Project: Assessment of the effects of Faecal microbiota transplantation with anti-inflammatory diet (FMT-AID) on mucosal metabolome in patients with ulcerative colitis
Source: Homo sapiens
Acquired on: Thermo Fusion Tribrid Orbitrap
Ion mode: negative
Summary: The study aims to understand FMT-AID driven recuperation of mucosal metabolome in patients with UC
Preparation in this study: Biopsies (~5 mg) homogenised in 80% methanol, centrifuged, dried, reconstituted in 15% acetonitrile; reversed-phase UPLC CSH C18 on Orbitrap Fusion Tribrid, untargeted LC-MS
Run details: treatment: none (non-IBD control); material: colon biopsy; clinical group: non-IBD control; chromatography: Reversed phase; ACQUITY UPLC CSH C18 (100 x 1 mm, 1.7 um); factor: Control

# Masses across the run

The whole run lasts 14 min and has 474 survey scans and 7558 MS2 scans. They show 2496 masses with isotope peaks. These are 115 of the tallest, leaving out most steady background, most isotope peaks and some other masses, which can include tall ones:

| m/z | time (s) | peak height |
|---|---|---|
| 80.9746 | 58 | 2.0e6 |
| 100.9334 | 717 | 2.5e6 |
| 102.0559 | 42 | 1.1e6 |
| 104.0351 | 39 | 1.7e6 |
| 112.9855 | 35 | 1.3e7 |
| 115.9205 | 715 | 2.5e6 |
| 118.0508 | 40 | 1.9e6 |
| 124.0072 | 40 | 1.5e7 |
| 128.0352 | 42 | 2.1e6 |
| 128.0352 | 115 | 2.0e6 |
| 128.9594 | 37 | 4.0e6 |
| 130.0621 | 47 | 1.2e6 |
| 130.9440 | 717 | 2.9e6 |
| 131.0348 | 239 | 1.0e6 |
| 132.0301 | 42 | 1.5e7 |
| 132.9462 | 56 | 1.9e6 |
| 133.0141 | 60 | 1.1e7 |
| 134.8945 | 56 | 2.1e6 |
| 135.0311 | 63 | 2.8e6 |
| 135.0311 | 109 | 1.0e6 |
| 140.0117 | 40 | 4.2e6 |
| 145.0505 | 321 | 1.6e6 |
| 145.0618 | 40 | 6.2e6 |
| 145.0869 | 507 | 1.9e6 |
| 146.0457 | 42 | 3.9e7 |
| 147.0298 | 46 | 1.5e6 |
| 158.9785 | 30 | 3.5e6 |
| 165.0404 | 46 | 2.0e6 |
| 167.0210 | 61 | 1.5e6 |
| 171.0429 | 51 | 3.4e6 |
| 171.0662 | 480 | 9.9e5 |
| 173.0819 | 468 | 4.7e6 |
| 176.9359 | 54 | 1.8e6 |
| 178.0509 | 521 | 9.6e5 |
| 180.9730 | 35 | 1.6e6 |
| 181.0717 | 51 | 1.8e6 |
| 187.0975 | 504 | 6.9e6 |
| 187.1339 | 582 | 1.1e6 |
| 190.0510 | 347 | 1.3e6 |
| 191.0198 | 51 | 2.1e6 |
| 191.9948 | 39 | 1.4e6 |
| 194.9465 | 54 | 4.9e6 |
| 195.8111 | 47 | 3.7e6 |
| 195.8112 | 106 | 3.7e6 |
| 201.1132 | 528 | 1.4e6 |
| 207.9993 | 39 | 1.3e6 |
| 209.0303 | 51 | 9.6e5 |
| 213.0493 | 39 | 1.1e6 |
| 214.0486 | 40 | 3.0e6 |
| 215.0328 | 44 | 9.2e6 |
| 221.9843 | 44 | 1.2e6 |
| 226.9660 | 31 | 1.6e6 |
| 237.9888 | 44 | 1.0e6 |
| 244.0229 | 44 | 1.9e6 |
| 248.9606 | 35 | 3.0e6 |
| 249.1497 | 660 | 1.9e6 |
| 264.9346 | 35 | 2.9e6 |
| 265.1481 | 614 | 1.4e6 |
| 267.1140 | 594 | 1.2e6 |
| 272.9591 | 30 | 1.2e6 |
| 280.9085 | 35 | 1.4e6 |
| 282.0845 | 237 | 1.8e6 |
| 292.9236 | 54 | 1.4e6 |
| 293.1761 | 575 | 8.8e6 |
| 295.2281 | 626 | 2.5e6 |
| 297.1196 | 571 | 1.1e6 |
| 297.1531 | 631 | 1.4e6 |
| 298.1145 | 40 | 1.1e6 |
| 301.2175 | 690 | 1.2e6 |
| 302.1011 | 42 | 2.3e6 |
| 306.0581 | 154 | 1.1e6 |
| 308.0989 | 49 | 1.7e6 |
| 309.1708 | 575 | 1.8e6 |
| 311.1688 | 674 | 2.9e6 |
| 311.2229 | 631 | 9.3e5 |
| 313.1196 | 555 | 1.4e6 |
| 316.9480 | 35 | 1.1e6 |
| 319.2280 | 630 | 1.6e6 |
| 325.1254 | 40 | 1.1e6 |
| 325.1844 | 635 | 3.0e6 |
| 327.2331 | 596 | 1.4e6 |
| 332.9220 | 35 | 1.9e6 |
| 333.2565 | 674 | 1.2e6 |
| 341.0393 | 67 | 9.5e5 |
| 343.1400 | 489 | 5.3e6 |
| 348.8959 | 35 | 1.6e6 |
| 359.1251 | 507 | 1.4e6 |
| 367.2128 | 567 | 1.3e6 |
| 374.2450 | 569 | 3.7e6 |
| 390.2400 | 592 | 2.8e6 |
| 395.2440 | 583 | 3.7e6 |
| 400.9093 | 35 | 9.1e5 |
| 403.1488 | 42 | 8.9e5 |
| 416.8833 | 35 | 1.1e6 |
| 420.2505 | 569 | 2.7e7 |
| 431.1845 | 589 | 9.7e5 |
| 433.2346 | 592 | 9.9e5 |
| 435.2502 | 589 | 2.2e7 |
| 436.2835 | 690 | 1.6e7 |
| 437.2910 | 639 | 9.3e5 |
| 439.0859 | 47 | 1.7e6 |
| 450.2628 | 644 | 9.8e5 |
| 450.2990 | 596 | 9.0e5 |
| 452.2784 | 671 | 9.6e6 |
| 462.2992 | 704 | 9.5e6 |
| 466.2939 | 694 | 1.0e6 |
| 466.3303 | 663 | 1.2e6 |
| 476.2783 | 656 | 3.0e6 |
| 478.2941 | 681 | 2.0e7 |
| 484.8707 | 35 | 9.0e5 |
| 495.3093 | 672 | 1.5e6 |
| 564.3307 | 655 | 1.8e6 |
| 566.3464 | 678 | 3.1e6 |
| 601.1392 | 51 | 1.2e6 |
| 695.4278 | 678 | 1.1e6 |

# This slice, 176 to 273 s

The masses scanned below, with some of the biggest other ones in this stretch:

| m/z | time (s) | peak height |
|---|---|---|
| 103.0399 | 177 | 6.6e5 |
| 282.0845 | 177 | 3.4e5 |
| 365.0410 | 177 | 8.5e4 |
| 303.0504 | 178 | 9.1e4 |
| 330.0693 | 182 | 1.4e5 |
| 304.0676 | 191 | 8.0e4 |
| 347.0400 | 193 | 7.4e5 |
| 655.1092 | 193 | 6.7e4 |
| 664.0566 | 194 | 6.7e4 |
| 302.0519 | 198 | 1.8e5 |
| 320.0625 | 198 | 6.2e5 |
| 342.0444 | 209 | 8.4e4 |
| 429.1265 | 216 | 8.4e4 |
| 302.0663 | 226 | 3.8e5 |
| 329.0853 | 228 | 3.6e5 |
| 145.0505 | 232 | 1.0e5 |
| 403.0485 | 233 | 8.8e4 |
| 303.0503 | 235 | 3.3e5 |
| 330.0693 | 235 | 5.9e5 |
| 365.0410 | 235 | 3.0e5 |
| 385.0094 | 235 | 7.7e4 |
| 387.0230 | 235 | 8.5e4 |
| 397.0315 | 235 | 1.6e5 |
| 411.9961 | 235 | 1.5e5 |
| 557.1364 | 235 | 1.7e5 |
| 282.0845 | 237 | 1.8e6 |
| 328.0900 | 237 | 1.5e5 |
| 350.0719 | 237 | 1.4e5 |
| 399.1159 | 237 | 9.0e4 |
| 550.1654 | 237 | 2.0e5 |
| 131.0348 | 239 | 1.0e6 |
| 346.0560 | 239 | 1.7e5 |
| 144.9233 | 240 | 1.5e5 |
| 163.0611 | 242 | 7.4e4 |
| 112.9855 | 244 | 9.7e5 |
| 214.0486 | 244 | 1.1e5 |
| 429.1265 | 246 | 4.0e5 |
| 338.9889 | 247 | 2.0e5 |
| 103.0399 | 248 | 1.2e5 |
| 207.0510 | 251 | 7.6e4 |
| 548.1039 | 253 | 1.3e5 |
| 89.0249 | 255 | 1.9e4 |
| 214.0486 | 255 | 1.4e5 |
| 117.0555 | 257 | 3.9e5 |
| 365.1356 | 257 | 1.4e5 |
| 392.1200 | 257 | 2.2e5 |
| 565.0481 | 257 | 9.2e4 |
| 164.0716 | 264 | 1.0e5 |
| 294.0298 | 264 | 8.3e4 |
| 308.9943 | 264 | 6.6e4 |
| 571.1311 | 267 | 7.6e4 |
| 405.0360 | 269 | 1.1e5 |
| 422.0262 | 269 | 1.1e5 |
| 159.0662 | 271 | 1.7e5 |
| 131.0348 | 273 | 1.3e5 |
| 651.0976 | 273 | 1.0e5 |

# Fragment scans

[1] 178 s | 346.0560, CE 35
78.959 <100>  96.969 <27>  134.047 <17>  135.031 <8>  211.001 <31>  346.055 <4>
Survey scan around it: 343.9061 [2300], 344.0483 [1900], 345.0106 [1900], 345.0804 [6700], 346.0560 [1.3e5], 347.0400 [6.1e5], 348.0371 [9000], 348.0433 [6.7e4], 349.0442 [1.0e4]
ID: [M-H]- of C10H14N5O7P: 3'-AMP, Nc1ncnc2c1ncn2C1OC(CO)C(OP(=O)(O)O)C1O, or an isomer much like it. Confidence 0.95. Likely class: Purine nucleotides.
Annotated peaks: 346.055: precursor | 135.031: C5H3N4O- | 134.047: C5H4N5- | 96.969: H2O4P- | 78.959: O3P-

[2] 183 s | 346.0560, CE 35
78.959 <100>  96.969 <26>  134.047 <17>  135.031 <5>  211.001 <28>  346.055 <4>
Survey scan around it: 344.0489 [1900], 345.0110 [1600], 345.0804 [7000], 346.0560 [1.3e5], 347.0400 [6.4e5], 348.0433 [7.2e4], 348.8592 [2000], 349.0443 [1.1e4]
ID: [M-H]- of C10H14N5O7P: 3'-AMP, Nc1ncnc2c1ncn2C1OC(CO)C(OP(=O)(O)O)C1O, or an isomer much like it. Confidence 0.95. Likely class: Purine nucleotides.
Annotated peaks: 346.055: precursor | 211.001: C5H8O7P- | 135.031: C5H3N4O- | 134.047: C5H4N5- | 96.969: H2O4P- | 78.959: O3P-

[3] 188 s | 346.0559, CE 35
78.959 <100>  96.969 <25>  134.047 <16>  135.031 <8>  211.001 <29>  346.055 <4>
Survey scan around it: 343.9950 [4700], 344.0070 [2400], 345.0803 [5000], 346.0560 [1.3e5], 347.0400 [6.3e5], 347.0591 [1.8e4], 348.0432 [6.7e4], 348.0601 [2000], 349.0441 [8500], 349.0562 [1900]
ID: [M-H]- of C10H14N5O7P: 3'-AMP, Nc1ncnc2c1ncn2C1OC(CO)C(OP(=O)(O)O)C1O, or an isomer much like it. Confidence 0.95.
Annotated peaks: 346.055: precursor | 211.001: C5H8O7P- | 135.031: C5H3N4O- | 134.047: C5H4N5- | 96.969: H2O4P- | 78.959: O3P-

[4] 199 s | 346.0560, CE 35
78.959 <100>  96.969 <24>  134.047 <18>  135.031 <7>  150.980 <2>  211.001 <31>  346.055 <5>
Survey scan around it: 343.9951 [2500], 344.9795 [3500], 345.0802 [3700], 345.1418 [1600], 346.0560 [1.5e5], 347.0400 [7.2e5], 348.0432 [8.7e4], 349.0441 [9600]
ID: [M-H]- of C10H14N5O7P: 3'-AMP, Nc1ncnc2c1ncn2C1OC(CO)C(OP(=O)(O)O)C1O, or an isomer much like it. Confidence 0.95.
Annotated peaks: 346.055: precursor | 211.001: C5H8O7P- | 135.031: C5H3N4O- | 134.047: C5H4N5- | 96.969: H2O4P- | 78.959: O3P-

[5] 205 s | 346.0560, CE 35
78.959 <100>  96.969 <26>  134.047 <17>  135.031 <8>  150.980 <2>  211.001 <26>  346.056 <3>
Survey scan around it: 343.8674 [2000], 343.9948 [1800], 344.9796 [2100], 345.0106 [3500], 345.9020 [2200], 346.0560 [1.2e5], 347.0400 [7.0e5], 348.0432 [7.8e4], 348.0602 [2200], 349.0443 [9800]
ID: [M-H]- of C10H14N5O7P: 3'-AMP, Nc1ncnc2c1ncn2C1OC(CO)C(OP(=O)(O)O)C1O, or an isomer much like it. Confidence 0.95.
Annotated peaks: 346.056: precursor | 211.001: C5H8O7P- | 135.031: C5H3N4O- | 134.047: C5H4N5- | 96.969: H2O4P- | 78.959: O3P-

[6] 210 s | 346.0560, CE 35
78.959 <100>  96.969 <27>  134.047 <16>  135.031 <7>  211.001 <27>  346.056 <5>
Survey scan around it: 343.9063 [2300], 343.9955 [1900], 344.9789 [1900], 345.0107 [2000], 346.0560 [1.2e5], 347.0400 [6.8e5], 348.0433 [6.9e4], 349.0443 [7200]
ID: [M-H]- of C10H14N5O7P: 3'-AMP, Nc1ncnc2c1ncn2C1OC(CO)C(OP(=O)(O)O)C1O, or an isomer much like it. Confidence 0.95. Likely class: Purine nucleotides.
Annotated peaks: 346.056: precursor | 211.001: C5H8O7P- | 135.031: C5H3N4O- | 134.047: C5H4N5- | 96.969: H2O4P- | 78.959: O3P-

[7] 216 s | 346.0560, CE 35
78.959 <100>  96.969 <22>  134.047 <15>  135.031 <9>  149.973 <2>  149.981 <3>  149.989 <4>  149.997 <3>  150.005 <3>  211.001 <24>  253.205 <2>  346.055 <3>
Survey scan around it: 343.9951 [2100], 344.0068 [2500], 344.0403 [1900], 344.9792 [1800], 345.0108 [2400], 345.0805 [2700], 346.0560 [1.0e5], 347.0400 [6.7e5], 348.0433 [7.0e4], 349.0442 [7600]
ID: [M-H]- of C10H14N5O7P: 3'-AMP, Nc1ncnc2c1ncn2C1OC(CO)C(OP(=O)(O)O)C1O, or an isomer much like it. Confidence 0.94.
Annotated peaks: 346.055: precursor | 211.001: C5H8O7P- | 135.031: C5H3N4O- | 134.047: C5H4N5- | 96.969: H2O4P- | 78.959: O3P-

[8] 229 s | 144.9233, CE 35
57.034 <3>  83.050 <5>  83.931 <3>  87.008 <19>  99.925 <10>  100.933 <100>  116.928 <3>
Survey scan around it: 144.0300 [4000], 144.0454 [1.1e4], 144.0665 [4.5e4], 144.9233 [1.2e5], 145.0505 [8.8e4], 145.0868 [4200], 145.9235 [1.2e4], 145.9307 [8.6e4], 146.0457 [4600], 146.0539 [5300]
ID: Likely inorganic or metal-containing ion. Confidence 0.80.

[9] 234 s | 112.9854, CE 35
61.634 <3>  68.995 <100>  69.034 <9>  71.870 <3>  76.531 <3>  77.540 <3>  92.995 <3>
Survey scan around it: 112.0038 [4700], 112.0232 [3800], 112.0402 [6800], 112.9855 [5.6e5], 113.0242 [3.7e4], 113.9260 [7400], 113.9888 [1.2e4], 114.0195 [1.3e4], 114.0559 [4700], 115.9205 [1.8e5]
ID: [M-H]- of C2HF3O2; best candidate, uncertain: Trifluoroacetic acid, O=C(O)C(F)(F)F. Confidence 0.54.
Structure candidates for C2HF3O2 [M-H]-, most likely first: Trifluoroacetic acid, O=C(O)C(F)(F)F, p=0.54 | something else, p=0.46
Annotated peaks: 68.995: CF3- (CO2 lost)

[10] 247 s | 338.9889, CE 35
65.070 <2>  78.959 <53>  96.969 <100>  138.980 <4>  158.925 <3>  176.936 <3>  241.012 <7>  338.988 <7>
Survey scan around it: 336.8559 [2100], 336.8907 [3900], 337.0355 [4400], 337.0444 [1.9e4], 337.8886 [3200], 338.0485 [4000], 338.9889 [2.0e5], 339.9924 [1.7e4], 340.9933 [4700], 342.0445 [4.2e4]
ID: Likely formula C6H14O12P2 ([M-H]-, ion C6H13O12P2-). Confidence 0.99. Likely class: Organooxygen compounds.
Annotated peaks: 338.988: precursor | 241.012: C6H10O8P- (H3PO4 lost) | 96.969: H2O4P- | 78.959: O3P-

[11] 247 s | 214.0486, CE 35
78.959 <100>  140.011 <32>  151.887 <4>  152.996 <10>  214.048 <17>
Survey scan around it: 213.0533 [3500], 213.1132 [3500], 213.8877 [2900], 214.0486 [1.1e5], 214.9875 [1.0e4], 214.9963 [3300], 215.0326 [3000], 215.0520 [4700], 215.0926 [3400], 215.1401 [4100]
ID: Composition C5H13NO6P-; not identified further. Confidence 1.00.
Annotated peaks: 214.048: precursor | 152.996: C3H6O5P- (C2H7NO lost) | 140.011: C2H7NO4P- (C3H6O2 lost) | 78.959: O3P-

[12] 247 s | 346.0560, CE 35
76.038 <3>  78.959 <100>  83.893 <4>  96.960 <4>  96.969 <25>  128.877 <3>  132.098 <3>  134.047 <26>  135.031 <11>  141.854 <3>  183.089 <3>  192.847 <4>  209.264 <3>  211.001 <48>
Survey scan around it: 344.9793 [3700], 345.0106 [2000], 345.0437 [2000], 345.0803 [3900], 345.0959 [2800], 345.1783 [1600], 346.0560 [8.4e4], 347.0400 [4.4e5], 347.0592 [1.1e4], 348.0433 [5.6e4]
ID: Composition C10H13N5O7P-; not identified further. Confidence 1.00.
Annotated peaks: 211.001: C5H8O7P- | 135.031: C5H3N4O- | 134.047: C5H4N5- | 96.969: H2O4P- | 78.959: O3P-

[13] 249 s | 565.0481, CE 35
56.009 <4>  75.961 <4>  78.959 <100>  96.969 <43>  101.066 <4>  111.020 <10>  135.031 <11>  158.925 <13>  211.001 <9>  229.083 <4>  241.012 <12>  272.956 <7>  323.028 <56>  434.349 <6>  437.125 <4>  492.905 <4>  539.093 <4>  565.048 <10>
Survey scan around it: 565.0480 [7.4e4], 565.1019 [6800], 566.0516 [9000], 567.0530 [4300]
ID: Uridine diphosphate glucose, C15H24N2O17P2, [M-H]-, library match (level 2). SMILES O=c1nc(O)ccn1C1OC(COP(=O)(O)OP(=O)(O)OC2OC(CO)C(O)C(O)C2O)C(O)C1O A positional isomer or stereoisomer could give the same spectrum.
Annotated peaks: 565.048: precursor | 323.028: C9H12N2O9P- | 272.956: C5H7O9P2- | 241.012: C6H10O8P- | 211.001: C5H8O7P- | 111.020: C4H3N2O2- | 96.969: H2O4P- | 78.959: O3P-

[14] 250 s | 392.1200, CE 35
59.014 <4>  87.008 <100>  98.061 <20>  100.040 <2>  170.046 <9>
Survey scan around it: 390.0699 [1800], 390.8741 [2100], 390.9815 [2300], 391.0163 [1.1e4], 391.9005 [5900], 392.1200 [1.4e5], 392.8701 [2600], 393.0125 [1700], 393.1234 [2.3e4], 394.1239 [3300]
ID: Likely formula C15H23NO11 ([M-H]-, ion C15H22NO11-). Confidence 0.92.
Structure candidates for C15H23NO11 [M-H]-, most likely first: CC(=O)NC1C(O)CC(O)(C(=O)O)OC1C(O)C(COC(C)=O)OC(C)=O, p=0.18 | CC(=O)NC1C(O)CC(O)(C(=O)O)OC1C(OC(C)=O)C(O)COC(C)=O, p=0.12 | CC(=O)NC(C(O)CC(=O)C(=O)O)C(O)C(OC(C)=O)C(O)COC(C)=O, p=0.03 | something else, p=0.67
Annotated peaks: 170.046: C7H8NO4- | 98.061: C5H8NO- | 87.008: C3H3O3-

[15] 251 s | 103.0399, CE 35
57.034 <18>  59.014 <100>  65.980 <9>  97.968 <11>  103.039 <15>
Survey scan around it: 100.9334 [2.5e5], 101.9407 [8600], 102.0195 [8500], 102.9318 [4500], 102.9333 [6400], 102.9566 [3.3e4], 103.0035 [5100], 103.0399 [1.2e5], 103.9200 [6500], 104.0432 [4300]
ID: Composition C4H7O3-; not identified further. Confidence 0.97.
Annotated peaks: 103.039: precursor | 59.014: C2H3O2- (C2H4O lost) | 57.034: C3H5O- (CH2O2 lost)

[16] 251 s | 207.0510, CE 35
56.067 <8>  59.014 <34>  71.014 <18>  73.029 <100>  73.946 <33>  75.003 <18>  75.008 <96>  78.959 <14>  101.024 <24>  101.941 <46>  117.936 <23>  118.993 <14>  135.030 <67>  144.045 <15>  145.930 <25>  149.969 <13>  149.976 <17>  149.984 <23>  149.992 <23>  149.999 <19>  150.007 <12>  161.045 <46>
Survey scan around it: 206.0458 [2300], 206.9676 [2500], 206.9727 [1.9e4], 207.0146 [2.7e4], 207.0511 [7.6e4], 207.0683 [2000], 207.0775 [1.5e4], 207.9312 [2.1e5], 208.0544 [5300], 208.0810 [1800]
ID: Composition C7H11O7-; not identified further. Confidence 0.99.
Annotated peaks: 161.045: C6H9O5- (CH2O2 lost) | 135.030: C4H7O5- (C3H4O2 lost) | 101.024: C4H5O3- | 75.008: C2H3O3- | 73.029: C3H5O2- | 71.014: C3H3O2- | 59.014: C2H3O2-

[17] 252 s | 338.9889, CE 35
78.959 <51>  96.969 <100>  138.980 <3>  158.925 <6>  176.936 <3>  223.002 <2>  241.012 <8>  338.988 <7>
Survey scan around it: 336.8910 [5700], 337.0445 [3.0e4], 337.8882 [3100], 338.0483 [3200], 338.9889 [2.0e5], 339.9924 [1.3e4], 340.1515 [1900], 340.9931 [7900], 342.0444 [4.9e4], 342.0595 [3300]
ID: Likely formula C6H14O12P2 ([M-H]-, ion C6H13O12P2-). Confidence 0.99.
Annotated peaks: 338.988: precursor | 241.012: C6H10O8P- (H3PO4 lost) | 96.969: H2O4P- | 78.959: O3P-

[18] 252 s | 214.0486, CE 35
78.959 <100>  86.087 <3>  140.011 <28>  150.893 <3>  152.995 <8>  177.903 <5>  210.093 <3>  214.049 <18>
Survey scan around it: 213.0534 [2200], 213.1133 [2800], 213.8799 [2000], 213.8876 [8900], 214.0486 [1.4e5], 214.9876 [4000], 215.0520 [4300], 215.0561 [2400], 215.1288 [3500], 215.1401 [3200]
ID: Composition C5H13NO6P-; not identified further. Confidence 1.00. Likely class: Glycerophospholipids.
Annotated peaks: 214.049: precursor | 152.995: C3H6O5P- (C2H7NO lost) | 140.011: C2H7NO4P- (C3H6O2 lost) | 78.959: O3P-

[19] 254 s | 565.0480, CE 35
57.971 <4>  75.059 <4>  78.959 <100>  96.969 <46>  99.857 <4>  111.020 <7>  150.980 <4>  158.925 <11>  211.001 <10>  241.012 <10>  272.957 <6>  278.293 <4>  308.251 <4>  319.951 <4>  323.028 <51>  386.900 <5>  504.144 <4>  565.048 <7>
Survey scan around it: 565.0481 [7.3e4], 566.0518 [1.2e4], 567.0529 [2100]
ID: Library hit: Uridine diphosphate glucose; C15H24N2O17P2; [M-H]-; O=c1nc(O)ccn1C1OC(COP(=O)(O)OP(=O)(O)OC2OC(CO)C(O)C(O)C2O)C(O)C1O. No standard was run, so an isomer is possible.
Annotated peaks: 565.048: precursor | 323.028: C9H12N2O9P- | 241.012: C6H10O8P- | 211.001: C5H8O7P- | 150.980: C3H4O5P- | 111.020: C4H3N2O2- | 96.969: H2O4P- | 78.959: O3P-

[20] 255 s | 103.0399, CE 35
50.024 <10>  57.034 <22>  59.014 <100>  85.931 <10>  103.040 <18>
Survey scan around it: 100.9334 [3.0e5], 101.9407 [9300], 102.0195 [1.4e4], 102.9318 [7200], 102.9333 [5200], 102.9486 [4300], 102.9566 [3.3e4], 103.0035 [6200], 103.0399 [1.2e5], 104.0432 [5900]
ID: Composition C4H7O3-; not identified further. Confidence 0.92.
Annotated peaks: 103.040: precursor | 59.014: C2H3O2- (C2H4O lost) | 57.034: C3H5O- (CH2O2 lost)

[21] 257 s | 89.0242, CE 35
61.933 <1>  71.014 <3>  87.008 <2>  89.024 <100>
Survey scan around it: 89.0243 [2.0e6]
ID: Composition C3H5O3-; not identified further. Confidence 1.00.
Structure candidates for C3H6O3 [M-H]-, most likely first: Lactic acid, CC(O)C(=O)O, p=0.16 | Dihydroxyacetone, O=C(CO)CO, p=0.12 | something else, p=0.72
Annotated peaks: 89.024: precursor | 71.014: C3H3O2- (H2O lost)

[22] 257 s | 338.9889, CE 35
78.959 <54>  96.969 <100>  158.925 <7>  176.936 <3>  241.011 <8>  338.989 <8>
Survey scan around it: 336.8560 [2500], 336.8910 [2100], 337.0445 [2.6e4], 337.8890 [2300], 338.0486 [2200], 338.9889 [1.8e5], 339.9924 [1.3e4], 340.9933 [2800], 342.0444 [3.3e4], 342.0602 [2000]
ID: Likely formula C6H14O12P2 ([M-H]-, ion C6H13O12P2-). Confidence 0.99.
Annotated peaks: 338.989: precursor | 241.011: C6H10O8P- (H3PO4 lost) | 96.969: H2O4P- | 78.959: O3P-

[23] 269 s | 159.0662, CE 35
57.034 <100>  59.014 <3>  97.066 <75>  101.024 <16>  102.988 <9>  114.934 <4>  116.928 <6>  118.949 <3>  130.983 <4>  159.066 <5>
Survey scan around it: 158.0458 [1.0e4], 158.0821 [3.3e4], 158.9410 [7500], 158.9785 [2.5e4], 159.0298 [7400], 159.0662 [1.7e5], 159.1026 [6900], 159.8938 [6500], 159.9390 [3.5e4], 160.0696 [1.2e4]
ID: Composition C7H11O4-; not identified further. Confidence 1.00.
Annotated peaks: 159.066: precursor | 101.024: C4H5O3- (C3H6O lost) | 97.066: C6H9O- (CH2O3 lost) | 57.034: C3H5O-

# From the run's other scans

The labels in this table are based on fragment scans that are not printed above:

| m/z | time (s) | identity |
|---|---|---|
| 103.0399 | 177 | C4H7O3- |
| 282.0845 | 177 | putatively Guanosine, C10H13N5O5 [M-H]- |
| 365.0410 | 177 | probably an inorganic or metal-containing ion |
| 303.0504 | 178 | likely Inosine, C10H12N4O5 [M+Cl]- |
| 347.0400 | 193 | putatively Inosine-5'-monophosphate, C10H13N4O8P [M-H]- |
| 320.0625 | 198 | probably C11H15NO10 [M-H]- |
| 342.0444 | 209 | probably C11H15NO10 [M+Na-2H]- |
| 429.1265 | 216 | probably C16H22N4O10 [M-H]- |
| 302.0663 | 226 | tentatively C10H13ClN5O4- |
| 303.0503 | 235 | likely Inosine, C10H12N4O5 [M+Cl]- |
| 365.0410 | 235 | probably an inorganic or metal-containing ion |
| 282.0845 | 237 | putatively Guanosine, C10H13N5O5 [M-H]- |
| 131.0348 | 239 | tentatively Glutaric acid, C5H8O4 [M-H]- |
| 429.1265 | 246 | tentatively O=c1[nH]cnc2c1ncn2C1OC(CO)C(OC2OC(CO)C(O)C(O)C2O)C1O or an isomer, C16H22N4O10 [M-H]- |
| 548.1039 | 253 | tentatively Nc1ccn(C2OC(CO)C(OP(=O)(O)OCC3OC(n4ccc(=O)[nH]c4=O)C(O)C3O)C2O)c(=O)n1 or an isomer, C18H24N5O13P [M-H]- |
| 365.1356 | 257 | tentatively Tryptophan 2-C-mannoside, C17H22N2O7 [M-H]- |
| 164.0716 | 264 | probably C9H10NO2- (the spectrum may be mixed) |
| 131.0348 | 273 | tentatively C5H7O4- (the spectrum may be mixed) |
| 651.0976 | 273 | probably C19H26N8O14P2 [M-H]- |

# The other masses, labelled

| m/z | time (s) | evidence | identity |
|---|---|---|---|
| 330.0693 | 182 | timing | probably [M+NO3]- of the molecule that gives 303.0504 (likely Inosine) |
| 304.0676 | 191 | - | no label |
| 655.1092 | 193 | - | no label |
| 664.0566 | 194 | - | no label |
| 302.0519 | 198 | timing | probably [M-H-H2O]- of the molecule that gives 320.0625 (C11H15NO10) |
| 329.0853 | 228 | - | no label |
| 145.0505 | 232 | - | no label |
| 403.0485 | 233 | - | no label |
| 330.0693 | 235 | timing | probably [M+NO3]- of the molecule that gives 303.0503 (likely Inosine) |
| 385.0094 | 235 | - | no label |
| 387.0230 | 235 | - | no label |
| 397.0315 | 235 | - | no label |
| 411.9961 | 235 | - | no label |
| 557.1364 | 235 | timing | probably [2M+Na-2H]- of the molecule that gives 303.0503 (likely Inosine) |
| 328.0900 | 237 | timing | probably [M+HCOO]- of the molecule that gives 282.0845 (putatively Guanosine) |
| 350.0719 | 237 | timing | probably [M-H+HCOONa]- of the molecule that gives 282.0845 (putatively Guanosine) |
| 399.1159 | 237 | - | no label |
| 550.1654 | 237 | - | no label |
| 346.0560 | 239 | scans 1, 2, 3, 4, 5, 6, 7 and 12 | 3'-AMP or an isomer, C10H14N5O7P [M-H]- |
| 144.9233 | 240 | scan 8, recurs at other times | probably an inorganic or metal-containing ion (perhaps background, or a peak's tail) |
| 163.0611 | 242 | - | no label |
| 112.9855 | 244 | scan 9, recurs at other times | tentatively Trifluoroacetic acid, C2HF3O2 [M-H]-, usually a lab contaminant (perhaps background, or a peak's tail) |
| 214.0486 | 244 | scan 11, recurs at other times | C5H13NO6P- (perhaps background, or a peak's tail) |
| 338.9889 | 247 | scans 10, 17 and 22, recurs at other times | probably C6H14O12P2 [M-H]- (perhaps background, or a peak's tail) |
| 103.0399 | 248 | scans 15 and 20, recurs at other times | C4H7O3- (perhaps background, or a peak's tail) |
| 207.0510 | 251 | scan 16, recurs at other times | C7H11O7- (perhaps background, or a peak's tail) |
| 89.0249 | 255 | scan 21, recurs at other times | C3H5O3- (perhaps background, or a peak's tail) |
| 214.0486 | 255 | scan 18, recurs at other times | C5H13NO6P- (perhaps background, or a peak's tail) |
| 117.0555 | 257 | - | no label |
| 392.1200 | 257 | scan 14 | probably C15H23NO11 [M-H]- |
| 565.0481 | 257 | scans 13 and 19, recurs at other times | putatively Uridine diphosphate glucose or an isomer, C15H24N2O17P2 [M-H]- (perhaps background, or a peak's tail) |
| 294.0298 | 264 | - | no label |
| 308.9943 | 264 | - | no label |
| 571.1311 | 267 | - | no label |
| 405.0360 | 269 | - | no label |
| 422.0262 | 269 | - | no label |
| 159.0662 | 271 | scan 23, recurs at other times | C7H11O4- (perhaps background, or a peak's tail) |

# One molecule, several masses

- At 178 s, 2 masses probably come from one molecule, likely Inosine (C10H12N4O5): 303.0504 [M+Cl]- and 330.0693 [M+NO3]-.
- At 198 s, 2 masses probably come from one molecule, C11H15NO10: 320.0625 [M-H]- and 302.0519 [M-H-H2O]-.
- At 235 s, 3 masses probably come from one molecule, likely Inosine (C10H12N4O5): 303.0503 [M+Cl]-, 330.0693 [M+NO3]- and 557.1364 [2M+Na-2H]-.
- At 237 s, 3 masses probably come from one molecule, putatively Guanosine (C10H13N5O5): 282.0845 [M-H]-, 328.0900 [M+HCOO]- and 350.0719 [M-H+HCOONa]-.